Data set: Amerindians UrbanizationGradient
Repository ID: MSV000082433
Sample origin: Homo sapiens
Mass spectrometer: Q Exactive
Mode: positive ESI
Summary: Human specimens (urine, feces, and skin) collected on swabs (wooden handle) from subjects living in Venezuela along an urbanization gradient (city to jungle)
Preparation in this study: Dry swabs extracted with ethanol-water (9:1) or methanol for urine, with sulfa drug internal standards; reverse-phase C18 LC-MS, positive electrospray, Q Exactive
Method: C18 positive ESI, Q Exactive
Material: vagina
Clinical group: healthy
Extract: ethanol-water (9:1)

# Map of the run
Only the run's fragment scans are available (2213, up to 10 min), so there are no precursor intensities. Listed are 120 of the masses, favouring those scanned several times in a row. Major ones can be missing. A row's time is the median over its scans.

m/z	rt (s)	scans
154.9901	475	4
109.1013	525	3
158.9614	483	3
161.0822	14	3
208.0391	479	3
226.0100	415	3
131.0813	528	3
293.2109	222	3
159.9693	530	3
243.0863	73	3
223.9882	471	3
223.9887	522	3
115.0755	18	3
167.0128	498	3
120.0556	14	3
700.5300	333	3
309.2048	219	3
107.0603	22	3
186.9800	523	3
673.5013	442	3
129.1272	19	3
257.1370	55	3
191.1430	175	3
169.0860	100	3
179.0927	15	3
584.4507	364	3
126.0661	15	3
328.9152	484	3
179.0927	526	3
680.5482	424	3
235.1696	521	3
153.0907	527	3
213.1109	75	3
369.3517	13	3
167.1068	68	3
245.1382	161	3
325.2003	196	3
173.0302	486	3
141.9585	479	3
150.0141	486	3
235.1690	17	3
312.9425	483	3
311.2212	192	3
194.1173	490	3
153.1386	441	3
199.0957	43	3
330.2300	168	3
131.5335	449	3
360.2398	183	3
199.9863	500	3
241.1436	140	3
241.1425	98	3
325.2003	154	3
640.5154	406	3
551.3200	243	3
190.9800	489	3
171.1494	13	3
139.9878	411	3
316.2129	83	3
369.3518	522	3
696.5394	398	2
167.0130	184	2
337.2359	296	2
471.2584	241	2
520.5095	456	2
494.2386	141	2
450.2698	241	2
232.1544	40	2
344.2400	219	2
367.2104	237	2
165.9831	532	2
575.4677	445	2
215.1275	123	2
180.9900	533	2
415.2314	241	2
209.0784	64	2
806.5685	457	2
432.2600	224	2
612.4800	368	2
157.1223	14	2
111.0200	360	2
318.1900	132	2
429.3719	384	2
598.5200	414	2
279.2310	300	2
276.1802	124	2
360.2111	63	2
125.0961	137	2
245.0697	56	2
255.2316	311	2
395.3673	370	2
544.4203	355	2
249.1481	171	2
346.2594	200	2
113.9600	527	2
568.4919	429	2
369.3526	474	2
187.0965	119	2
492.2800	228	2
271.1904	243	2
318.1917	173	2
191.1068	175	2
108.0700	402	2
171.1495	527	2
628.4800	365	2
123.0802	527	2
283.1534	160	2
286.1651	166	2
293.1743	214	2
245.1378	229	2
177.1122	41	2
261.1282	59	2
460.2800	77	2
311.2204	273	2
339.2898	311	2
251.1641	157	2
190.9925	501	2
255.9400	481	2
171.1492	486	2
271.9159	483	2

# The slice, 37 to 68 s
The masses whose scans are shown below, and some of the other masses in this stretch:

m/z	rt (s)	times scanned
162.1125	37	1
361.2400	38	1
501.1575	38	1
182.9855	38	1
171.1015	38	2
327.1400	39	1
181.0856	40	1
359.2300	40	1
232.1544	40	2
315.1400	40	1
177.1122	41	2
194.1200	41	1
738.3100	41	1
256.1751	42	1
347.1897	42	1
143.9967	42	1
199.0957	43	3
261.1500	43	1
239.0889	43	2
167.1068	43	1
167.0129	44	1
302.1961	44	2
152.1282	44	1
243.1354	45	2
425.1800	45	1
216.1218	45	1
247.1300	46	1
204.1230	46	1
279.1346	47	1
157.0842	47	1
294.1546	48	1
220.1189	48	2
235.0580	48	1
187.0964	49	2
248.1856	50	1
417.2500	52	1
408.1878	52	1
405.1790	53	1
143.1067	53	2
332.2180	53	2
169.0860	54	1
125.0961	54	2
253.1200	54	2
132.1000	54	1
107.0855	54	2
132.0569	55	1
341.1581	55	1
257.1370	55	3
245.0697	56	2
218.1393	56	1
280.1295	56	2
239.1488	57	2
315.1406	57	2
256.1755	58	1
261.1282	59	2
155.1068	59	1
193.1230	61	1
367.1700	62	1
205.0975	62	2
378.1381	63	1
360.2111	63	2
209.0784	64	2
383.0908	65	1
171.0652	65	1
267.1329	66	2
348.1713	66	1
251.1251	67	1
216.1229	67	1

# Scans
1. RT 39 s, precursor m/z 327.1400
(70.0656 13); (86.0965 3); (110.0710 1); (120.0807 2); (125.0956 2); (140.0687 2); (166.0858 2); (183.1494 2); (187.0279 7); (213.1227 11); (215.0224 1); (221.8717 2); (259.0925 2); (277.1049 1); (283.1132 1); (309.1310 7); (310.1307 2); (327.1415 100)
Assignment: Neutral losses: H2O to 309.1310. Small ions: 120.0807 C8H10N+, 86.0965 C5H12N+, 70.0656 C4H8N+.

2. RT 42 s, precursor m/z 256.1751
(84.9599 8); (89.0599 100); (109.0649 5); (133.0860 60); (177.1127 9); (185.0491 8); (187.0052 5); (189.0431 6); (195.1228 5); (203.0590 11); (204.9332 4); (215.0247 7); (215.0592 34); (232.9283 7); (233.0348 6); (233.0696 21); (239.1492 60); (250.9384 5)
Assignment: Tentatively pentaethylene glycol, OCCOCCOCCOCCOCCO (C10H22O6, [M+NH4]+). Class: Organooxygen compounds.
Possible structures for C10H22O6 [M+NH4]+ (probability):
  0.53 pentaethylene glycol, OCCOCCOCCOCCOCCO
  0.47 other
Peak assignments:
  239.1492 C10H23O6+ (loss of NH3)
  195.1228 C8H19O5+ (loss of C2H7NO)
  177.1127 C8H17O4+
  109.0649 C7H9O+
  89.0599 C4H9O2+

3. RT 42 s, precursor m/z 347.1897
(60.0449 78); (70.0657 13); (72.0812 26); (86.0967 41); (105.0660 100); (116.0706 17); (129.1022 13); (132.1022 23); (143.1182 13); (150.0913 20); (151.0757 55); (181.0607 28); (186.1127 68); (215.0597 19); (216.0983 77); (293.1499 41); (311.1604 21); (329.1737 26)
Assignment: Ion formula probably C14H27N4O6+. This scan alone may not settle the call.
Peak assignments:
  216.0983 C8H14N3O4+
  186.1127 C9H16NO3+
  181.0607 C8H9N2O3+
  151.0757 C9H11O2+
  150.0913 C9H12NO+
  143.1182 C7H15N2O+
  132.1022 C6H14NO2+
  129.1022 C6H13N2O+
  116.0706 C5H10NO2+
  105.0660 C3H9N2O2+
  86.0967 C5H12N+
  72.0812 C4H10N+
  70.0657 C4H8N+
  60.0449 C2H6NO+

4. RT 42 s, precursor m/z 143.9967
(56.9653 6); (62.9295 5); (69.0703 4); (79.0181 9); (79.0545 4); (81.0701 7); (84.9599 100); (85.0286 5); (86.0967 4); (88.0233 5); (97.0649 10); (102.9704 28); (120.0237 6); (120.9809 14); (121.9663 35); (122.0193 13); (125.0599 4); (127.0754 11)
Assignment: Reads as inorganic or metal-containing ion.

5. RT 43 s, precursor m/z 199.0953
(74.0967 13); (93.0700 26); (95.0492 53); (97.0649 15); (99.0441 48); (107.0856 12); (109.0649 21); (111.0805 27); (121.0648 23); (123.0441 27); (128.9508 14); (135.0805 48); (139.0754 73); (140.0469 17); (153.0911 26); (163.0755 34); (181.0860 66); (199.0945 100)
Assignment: Neutral losses: H2O to 181.0860, 2 H2O to 163.0755, CH2O2 to 153.0911, C2H4O2 to 139.0754. Small ions: 107.0856 C8H11+, 93.0700 C7H9+.

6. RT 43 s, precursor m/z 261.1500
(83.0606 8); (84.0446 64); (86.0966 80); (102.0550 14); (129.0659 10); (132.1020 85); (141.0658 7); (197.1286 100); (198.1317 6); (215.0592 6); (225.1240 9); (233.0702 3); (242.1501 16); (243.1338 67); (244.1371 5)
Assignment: Not annotated.

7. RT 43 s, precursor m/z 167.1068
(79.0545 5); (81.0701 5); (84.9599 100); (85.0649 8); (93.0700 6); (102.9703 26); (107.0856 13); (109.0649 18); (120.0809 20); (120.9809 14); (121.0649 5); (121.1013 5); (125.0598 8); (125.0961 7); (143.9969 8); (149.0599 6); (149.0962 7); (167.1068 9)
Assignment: Neutral losses: C2H4O2 to 107.0856. Small ions: 120.0809 C8H10N+, 107.0856 C8H11+, 93.0700 C7H9+, 81.0701 C6H9+, 79.0545 C6H7+.

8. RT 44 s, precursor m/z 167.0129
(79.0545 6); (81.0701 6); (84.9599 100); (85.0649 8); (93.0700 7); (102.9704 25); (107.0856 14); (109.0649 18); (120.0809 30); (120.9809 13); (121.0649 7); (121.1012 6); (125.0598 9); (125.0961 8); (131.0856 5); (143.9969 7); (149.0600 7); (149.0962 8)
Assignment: Probably not a sample metabolite as such: calcium adduct ion, CaC5H7N2O2+.

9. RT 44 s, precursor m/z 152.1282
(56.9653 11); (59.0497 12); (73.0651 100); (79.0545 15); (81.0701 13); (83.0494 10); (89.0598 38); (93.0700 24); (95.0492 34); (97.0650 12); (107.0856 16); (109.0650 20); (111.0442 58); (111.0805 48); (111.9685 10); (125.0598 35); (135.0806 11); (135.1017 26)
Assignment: Tentatively 2-(2-Ethoxyethoxy)ethanol, CCOCCOCCO (C6H14O3, [M+NH4]+). Much of the strong signal is not assigned to this ion.

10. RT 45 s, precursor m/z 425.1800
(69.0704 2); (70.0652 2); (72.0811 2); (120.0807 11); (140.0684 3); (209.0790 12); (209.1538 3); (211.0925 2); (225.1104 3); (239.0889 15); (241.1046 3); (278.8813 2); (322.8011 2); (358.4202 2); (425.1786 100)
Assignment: Small ions: 120.0807 C8H10N+, 72.0811 C4H10N+, 70.0652 C4H8N+, 69.0704 C5H9+.

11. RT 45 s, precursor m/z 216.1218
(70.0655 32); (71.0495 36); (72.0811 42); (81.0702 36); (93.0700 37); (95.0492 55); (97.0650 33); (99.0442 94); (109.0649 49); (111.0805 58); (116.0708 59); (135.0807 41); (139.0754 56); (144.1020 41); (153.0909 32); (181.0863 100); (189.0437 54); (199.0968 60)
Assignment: Ion formula probably C10H18NO4+.
Peak assignments:
  199.0968 C10H15O4+ (loss of NH3)
  181.0863 C10H13O3+ (loss of H2O + NH3)
  153.0909 C9H13O2+ (loss of CH5NO2)
  144.1020 C7H14NO2+ (loss of C3H4O2)
  139.0754 C8H11O2+ (loss of C2H7NO2)
  116.0708 C5H10NO2+
  111.0805 C7H11O+
  109.0649 C7H9O+
  99.0442 C5H7O2+
  97.0650 C6H9O+
  95.0492 C6H7O+
  93.0700 C7H9+
  81.0702 C6H9+
  72.0811 C4H10N+
  71.0495 C4H7O+
  70.0655 C4H8N+

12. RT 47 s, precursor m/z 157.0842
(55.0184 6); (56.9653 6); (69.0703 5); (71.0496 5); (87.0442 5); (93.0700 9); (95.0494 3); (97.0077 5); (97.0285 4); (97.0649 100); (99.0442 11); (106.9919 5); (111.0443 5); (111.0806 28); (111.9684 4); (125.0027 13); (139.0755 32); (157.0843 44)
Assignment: Appears at about the same time as scan 9, and together they fit one molecule, C6H14O3, as [M+NH4]+ there and [M+Na]+ here. The ion is then C6H14NaO3+.
Peak assignments:
  157.0843 C6H14NaO3+ (precursor)
  97.0649 C6H9O+
  87.0442 C4H7O2+
  71.0496 C4H7O+
  69.0703 C5H9+
  55.0184 C3H3O+

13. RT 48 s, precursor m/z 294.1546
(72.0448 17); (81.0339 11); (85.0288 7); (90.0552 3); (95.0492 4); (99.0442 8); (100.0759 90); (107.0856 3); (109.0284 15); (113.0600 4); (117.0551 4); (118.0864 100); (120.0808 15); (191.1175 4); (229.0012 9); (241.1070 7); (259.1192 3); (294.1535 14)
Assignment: Ion formula probably C12H24NO7+. The call may need more than this one scan.
Possible structures for C12H23NO7 [M+H]+ (probability):
  0.11 CC(C)CC(NC(C=O)C(O)C(O)C(O)CO)C(=O)O
  0.89 other
Peak assignments:
  294.1535 C12H24NO7+ (precursor)
  241.1070 C12H17O5+ (loss of 2 H2O + NH3)
  120.0808 C8H10N+
  118.0864 C5H12NO2+
  117.0551 C5H9O3+
  113.0600 C6H9O2+
  109.0284 C6H5O2+
  100.0759 C5H10NO+
  99.0442 C5H7O2+
  85.0288 C4H5O2+
  81.0339 C5H5O+
  72.0448 C3H6NO+

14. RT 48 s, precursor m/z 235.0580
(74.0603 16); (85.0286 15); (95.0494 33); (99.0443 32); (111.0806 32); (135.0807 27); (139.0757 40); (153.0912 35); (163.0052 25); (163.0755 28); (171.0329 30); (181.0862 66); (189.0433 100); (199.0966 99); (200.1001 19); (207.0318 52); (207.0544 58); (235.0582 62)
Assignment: Ion formula probably C10H12NaO5+. This scan alone may not settle the call. Much of the strong signal is not assigned to this ion.

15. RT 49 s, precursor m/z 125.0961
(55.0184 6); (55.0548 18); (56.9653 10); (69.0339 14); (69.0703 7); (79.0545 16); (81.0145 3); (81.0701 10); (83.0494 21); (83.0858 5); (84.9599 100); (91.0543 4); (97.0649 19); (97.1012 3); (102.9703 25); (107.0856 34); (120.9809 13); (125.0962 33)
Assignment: Ion C8H13O+, likely [M+H]+ of C8H12O; structure open.

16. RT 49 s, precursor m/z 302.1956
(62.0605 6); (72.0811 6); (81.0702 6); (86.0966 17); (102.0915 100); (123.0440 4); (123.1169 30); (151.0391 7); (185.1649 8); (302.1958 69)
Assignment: Ion formula probably C15H28NO5+.
Possible structures for C15H27NO5 [M+H]+ (probability):
  0.18 CC1(C)CC(OC(=O)CCC(=O)O)CC(C)(C)N1CCO
  0.05 CCON1C(C)(C)CC(OC(=O)CCC(=O)O)CC1(C)C
  0.77 other
Peak assignments:
  302.1958 C15H28NO5+ (precursor)
  151.0391 C8H7O3+
  123.1169 C9H15+
  102.0915 C5H12NO+
  86.0966 C5H12N+
  81.0702 C6H9+
  72.0811 C4H10N+
  62.0605 C2H8NO+

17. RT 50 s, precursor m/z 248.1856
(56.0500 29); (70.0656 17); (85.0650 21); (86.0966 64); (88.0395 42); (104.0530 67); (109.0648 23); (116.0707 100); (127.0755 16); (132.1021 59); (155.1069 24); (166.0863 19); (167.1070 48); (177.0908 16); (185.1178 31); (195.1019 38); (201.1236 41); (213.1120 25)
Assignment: Ion formula probably C12H26NO4+. This scan alone may not settle the call.
Peak assignments:
  185.1178 C10H17O3+
  167.1070 C10H15O2+
  155.1069 C9H15O2+
  127.0755 C7H11O2+
  109.0648 C7H9O+
  85.0650 C5H9O+

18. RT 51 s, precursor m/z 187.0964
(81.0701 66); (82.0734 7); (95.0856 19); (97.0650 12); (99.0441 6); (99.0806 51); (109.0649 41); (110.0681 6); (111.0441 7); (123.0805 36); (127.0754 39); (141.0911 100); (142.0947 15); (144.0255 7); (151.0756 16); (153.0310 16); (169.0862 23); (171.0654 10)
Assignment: Ion C9H15O4+, likely [M+H]+ of C9H14O4; structure open.
Peak assignments:
  171.0654 C8H11O4+ (loss of CH4)
  169.0862 C9H13O3+ (loss of H2O)
  151.0756 C9H11O2+ (loss of 2 H2O)
  141.0911 C8H13O2+ (loss of CH2O2)
  127.0754 C7H11O2+ (loss of C2H4O2)
  111.0441 C6H7O2+ (loss of C3H8O2)
  109.0649 C7H9O+ (loss of C2H6O3)
  99.0806 C6H11O+ (loss of C3H4O3)
  99.0441 C5H7O2+ (loss of C4H8O2)
  97.0650 C6H9O+ (loss of C3H6O3)
  95.0856 C7H11+ (loss of C2H4O4)
  81.0701 C6H9+

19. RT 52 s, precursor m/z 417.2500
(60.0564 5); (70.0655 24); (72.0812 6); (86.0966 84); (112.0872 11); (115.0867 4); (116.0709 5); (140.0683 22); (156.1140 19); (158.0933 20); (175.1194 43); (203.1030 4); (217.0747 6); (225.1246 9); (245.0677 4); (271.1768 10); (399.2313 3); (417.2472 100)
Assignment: Formula candidates: C22H33N4O4+ 0.12. Small ions: 116.0709 C5H10NO2+, 86.0966 C5H12N+, 72.0812 C4H10N+, 70.0655 C4H8N+.

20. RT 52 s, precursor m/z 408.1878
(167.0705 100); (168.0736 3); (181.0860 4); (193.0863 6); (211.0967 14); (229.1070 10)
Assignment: Tentatively COc1cc(CC(O)CO)cc(OC)c1OC1OC(CO)C(O)C(O)C1O or a related isomer (C17H26O10, [M+NH4]+).
Peak assignments:
  229.1070 C11H17O5+
  211.0967 C11H15O4+
  193.0863 C11H13O3+
  181.0860 C10H13O3+
  167.0705 C9H11O3+

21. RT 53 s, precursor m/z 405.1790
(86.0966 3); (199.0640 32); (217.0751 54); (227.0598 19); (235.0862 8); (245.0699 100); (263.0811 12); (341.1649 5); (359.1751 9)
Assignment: Formula candidates: C24H25N2O4+ 0.29.

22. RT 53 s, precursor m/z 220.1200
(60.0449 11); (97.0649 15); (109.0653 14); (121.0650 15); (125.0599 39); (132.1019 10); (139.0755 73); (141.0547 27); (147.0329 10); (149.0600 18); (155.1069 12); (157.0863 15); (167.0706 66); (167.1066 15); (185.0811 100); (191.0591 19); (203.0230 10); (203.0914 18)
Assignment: Small ions: 60.0449 C2H6NO+.

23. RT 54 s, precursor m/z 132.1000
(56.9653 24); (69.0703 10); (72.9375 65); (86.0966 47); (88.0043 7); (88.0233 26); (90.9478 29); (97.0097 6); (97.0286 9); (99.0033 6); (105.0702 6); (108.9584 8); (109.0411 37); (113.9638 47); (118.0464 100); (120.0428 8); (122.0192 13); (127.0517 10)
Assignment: No annotation.

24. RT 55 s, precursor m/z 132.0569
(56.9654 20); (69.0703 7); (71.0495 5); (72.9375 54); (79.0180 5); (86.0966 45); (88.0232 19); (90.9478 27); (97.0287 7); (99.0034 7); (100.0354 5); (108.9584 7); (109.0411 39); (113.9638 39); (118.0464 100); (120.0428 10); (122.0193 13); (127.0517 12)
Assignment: Small ions: 69.0703 C5H9+.

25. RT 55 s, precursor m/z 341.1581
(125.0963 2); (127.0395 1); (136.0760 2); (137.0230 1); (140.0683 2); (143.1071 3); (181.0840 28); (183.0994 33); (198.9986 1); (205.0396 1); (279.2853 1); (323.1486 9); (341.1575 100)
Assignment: Formula candidates: C16H22N4NaO3+ 0.08. Neutral losses: H2O to 323.1486.

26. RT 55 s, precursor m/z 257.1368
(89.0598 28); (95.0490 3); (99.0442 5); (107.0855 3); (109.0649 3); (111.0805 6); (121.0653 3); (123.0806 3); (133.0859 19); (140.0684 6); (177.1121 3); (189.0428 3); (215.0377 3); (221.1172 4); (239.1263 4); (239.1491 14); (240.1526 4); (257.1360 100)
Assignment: Neutral losses: H2O to 239.1263, 2 H2O to 221.1172. Small ions: 107.0855 C8H11+, 89.0598 C4H9O2+.

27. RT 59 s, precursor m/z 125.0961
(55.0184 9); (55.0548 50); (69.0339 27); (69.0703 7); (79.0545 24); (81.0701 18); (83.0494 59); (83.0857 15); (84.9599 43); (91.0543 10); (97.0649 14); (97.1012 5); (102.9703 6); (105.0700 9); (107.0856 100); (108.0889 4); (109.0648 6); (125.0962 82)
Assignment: Ion formula probably C8H13O+. Possibly formed in the source.
Peak assignments:
  109.0648 C7H9O+ (loss of CH4)
  107.0856 C8H11+ (loss of H2O)
  97.1012 C7H13+ (loss of CO)
  97.0649 C6H9O+ (loss of C2H4)
  91.0543 C7H7+
  83.0857 C6H11+ (loss of C2H2O)
  83.0494 C5H7O+ (loss of C3H6)
  81.0701 C6H9+ (loss of C2H4O)
  79.0545 C6H7+ (loss of C2H6O)
  69.0703 C5H9+ (loss of C3H4O)
  69.0339 C4H5O+ (loss of C4H8)
  55.0548 C4H7+ (loss of C4H6O)
  55.0184 C3H3O+ (loss of C5H10)

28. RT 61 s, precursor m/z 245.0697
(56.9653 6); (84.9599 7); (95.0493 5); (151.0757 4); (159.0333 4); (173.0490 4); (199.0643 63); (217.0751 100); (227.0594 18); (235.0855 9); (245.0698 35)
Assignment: Reads as metal adduct ion.

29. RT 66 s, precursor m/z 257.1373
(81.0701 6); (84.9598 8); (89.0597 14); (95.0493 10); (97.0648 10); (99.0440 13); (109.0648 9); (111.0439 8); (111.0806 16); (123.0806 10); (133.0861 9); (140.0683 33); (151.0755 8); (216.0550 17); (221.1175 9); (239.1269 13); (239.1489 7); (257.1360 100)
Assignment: Neutral losses: H2O to 239.1269, 2 H2O to 221.1175, C6H10O4 to 111.0806. Small ions: 89.0597 C4H9O2+, 81.0701 C6H9+.

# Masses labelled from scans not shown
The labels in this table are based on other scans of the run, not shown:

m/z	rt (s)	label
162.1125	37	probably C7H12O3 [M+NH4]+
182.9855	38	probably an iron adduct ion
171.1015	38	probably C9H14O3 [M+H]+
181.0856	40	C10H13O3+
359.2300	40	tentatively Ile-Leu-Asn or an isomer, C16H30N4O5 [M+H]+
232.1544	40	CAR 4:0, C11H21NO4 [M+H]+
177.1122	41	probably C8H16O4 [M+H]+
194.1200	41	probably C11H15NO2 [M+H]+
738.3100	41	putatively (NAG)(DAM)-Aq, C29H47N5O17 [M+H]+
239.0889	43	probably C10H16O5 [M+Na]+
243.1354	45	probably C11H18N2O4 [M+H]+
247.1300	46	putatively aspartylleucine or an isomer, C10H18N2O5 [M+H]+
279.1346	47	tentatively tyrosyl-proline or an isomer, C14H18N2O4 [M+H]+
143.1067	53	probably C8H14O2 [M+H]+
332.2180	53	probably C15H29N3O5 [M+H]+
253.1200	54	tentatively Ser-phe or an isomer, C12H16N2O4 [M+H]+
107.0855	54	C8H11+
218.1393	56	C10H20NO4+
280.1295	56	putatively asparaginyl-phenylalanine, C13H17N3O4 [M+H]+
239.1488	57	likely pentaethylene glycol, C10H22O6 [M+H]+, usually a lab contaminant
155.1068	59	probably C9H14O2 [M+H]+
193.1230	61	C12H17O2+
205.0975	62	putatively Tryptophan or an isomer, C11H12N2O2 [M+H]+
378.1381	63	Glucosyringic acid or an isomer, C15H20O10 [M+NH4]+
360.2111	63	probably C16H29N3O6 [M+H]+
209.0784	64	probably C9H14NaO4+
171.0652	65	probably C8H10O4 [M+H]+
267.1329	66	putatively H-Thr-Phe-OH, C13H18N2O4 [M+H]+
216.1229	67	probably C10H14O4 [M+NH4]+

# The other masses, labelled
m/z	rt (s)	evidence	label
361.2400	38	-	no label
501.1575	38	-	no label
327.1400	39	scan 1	no label
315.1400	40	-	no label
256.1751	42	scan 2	tentatively pentaethylene glycol, C10H22O6 [M+NH4]+, usually a lab contaminant
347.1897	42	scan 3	tentatively C14H27N4O6+
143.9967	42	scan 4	probably an inorganic or metal-containing ion
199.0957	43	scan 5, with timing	probably [M+Na]+ of the molecule that gives 177.1122 (C8H16O4)
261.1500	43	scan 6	no label
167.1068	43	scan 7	no label
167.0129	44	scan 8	probably a calcium adduct ion
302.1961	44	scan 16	tentatively C15H28NO5+
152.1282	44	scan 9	tentatively 2-(2-Ethoxyethoxy)ethanol, C6H14O3 [M+NH4]+ (the spectrum may be mixed), usually a lab contaminant
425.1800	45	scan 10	no label
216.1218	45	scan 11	tentatively C10H18NO4+
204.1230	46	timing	probably [M+NH4]+ of the molecule that gives 187.0964 (C9H14O4)
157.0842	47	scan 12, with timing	probably [M+Na]+ of the molecule that gives 152.1282 (tentatively 2-(2-Ethoxyethoxy)ethanol), usually a lab contaminant
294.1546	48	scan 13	tentatively C12H24NO7+
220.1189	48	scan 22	no label
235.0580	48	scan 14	tentatively C10H12NaO5+ (the spectrum may be mixed)
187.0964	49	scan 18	probably C9H14O4 [M+H]+
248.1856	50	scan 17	tentatively C12H26NO4+
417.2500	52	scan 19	no label
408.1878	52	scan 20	tentatively COc1cc(CC(O)CO)cc(OC)c1OC1OC(CO)C(O)C(O)C1O or an isomer, C17H26O10 [M+NH4]+
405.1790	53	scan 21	no label
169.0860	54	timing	probably [M+H-H2O]+ of the molecule that gives 187.0964 (C9H14O4)
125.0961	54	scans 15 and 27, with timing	probably [M+H-H2O]+ of the molecule that gives 143.1067 (C8H14O2)
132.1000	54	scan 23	no label
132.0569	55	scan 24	no label
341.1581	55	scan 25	no label
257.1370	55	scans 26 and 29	no label
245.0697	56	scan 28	probably a metal adduct ion
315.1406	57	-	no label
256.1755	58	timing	probably [M+NH4]+ of the molecule that gives 239.1488 (likely pentaethylene glycol), usually a lab contaminant
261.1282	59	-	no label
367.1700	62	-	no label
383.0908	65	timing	probably [M+Na]+ of the molecule that gives 378.1381 (Glucosyringic acid or an isomer)
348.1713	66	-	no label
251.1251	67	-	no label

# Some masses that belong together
- At 41 s, 2 masses probably come from one molecule, C8H16O4: 177.1122 [M+H]+ and 199.0957 [M+Na]+.
- At 44 s, 2 masses probably come from one molecule, tentatively 2-(2-Ethoxyethoxy)ethanol (C6H14O3), usually a lab contaminant: 152.1282 [M+NH4]+ and 157.0842 [M+Na]+.
- At 49 s, 3 masses probably come from one molecule, C9H14O4: 187.0964 [M+H]+, 204.1230 [M+NH4]+ and 169.0860 [M+H-H2O]+.
- At 53 s, 2 masses probably come from one molecule, C8H14O2: 143.1067 [M+H]+ and 125.0961 [M+H-H2O]+.
- At 57 s, 2 masses probably come from one molecule, likely pentaethylene glycol (C10H22O6), usually a lab contaminant: 239.1488 [M+H]+ and 256.1755 [M+NH4]+.
- At 63 s, 2 masses probably come from one molecule, Glucosyringic acid or an isomer (C15H20O10): 378.1381 [M+NH4]+ and 383.0908 [M+Na]+.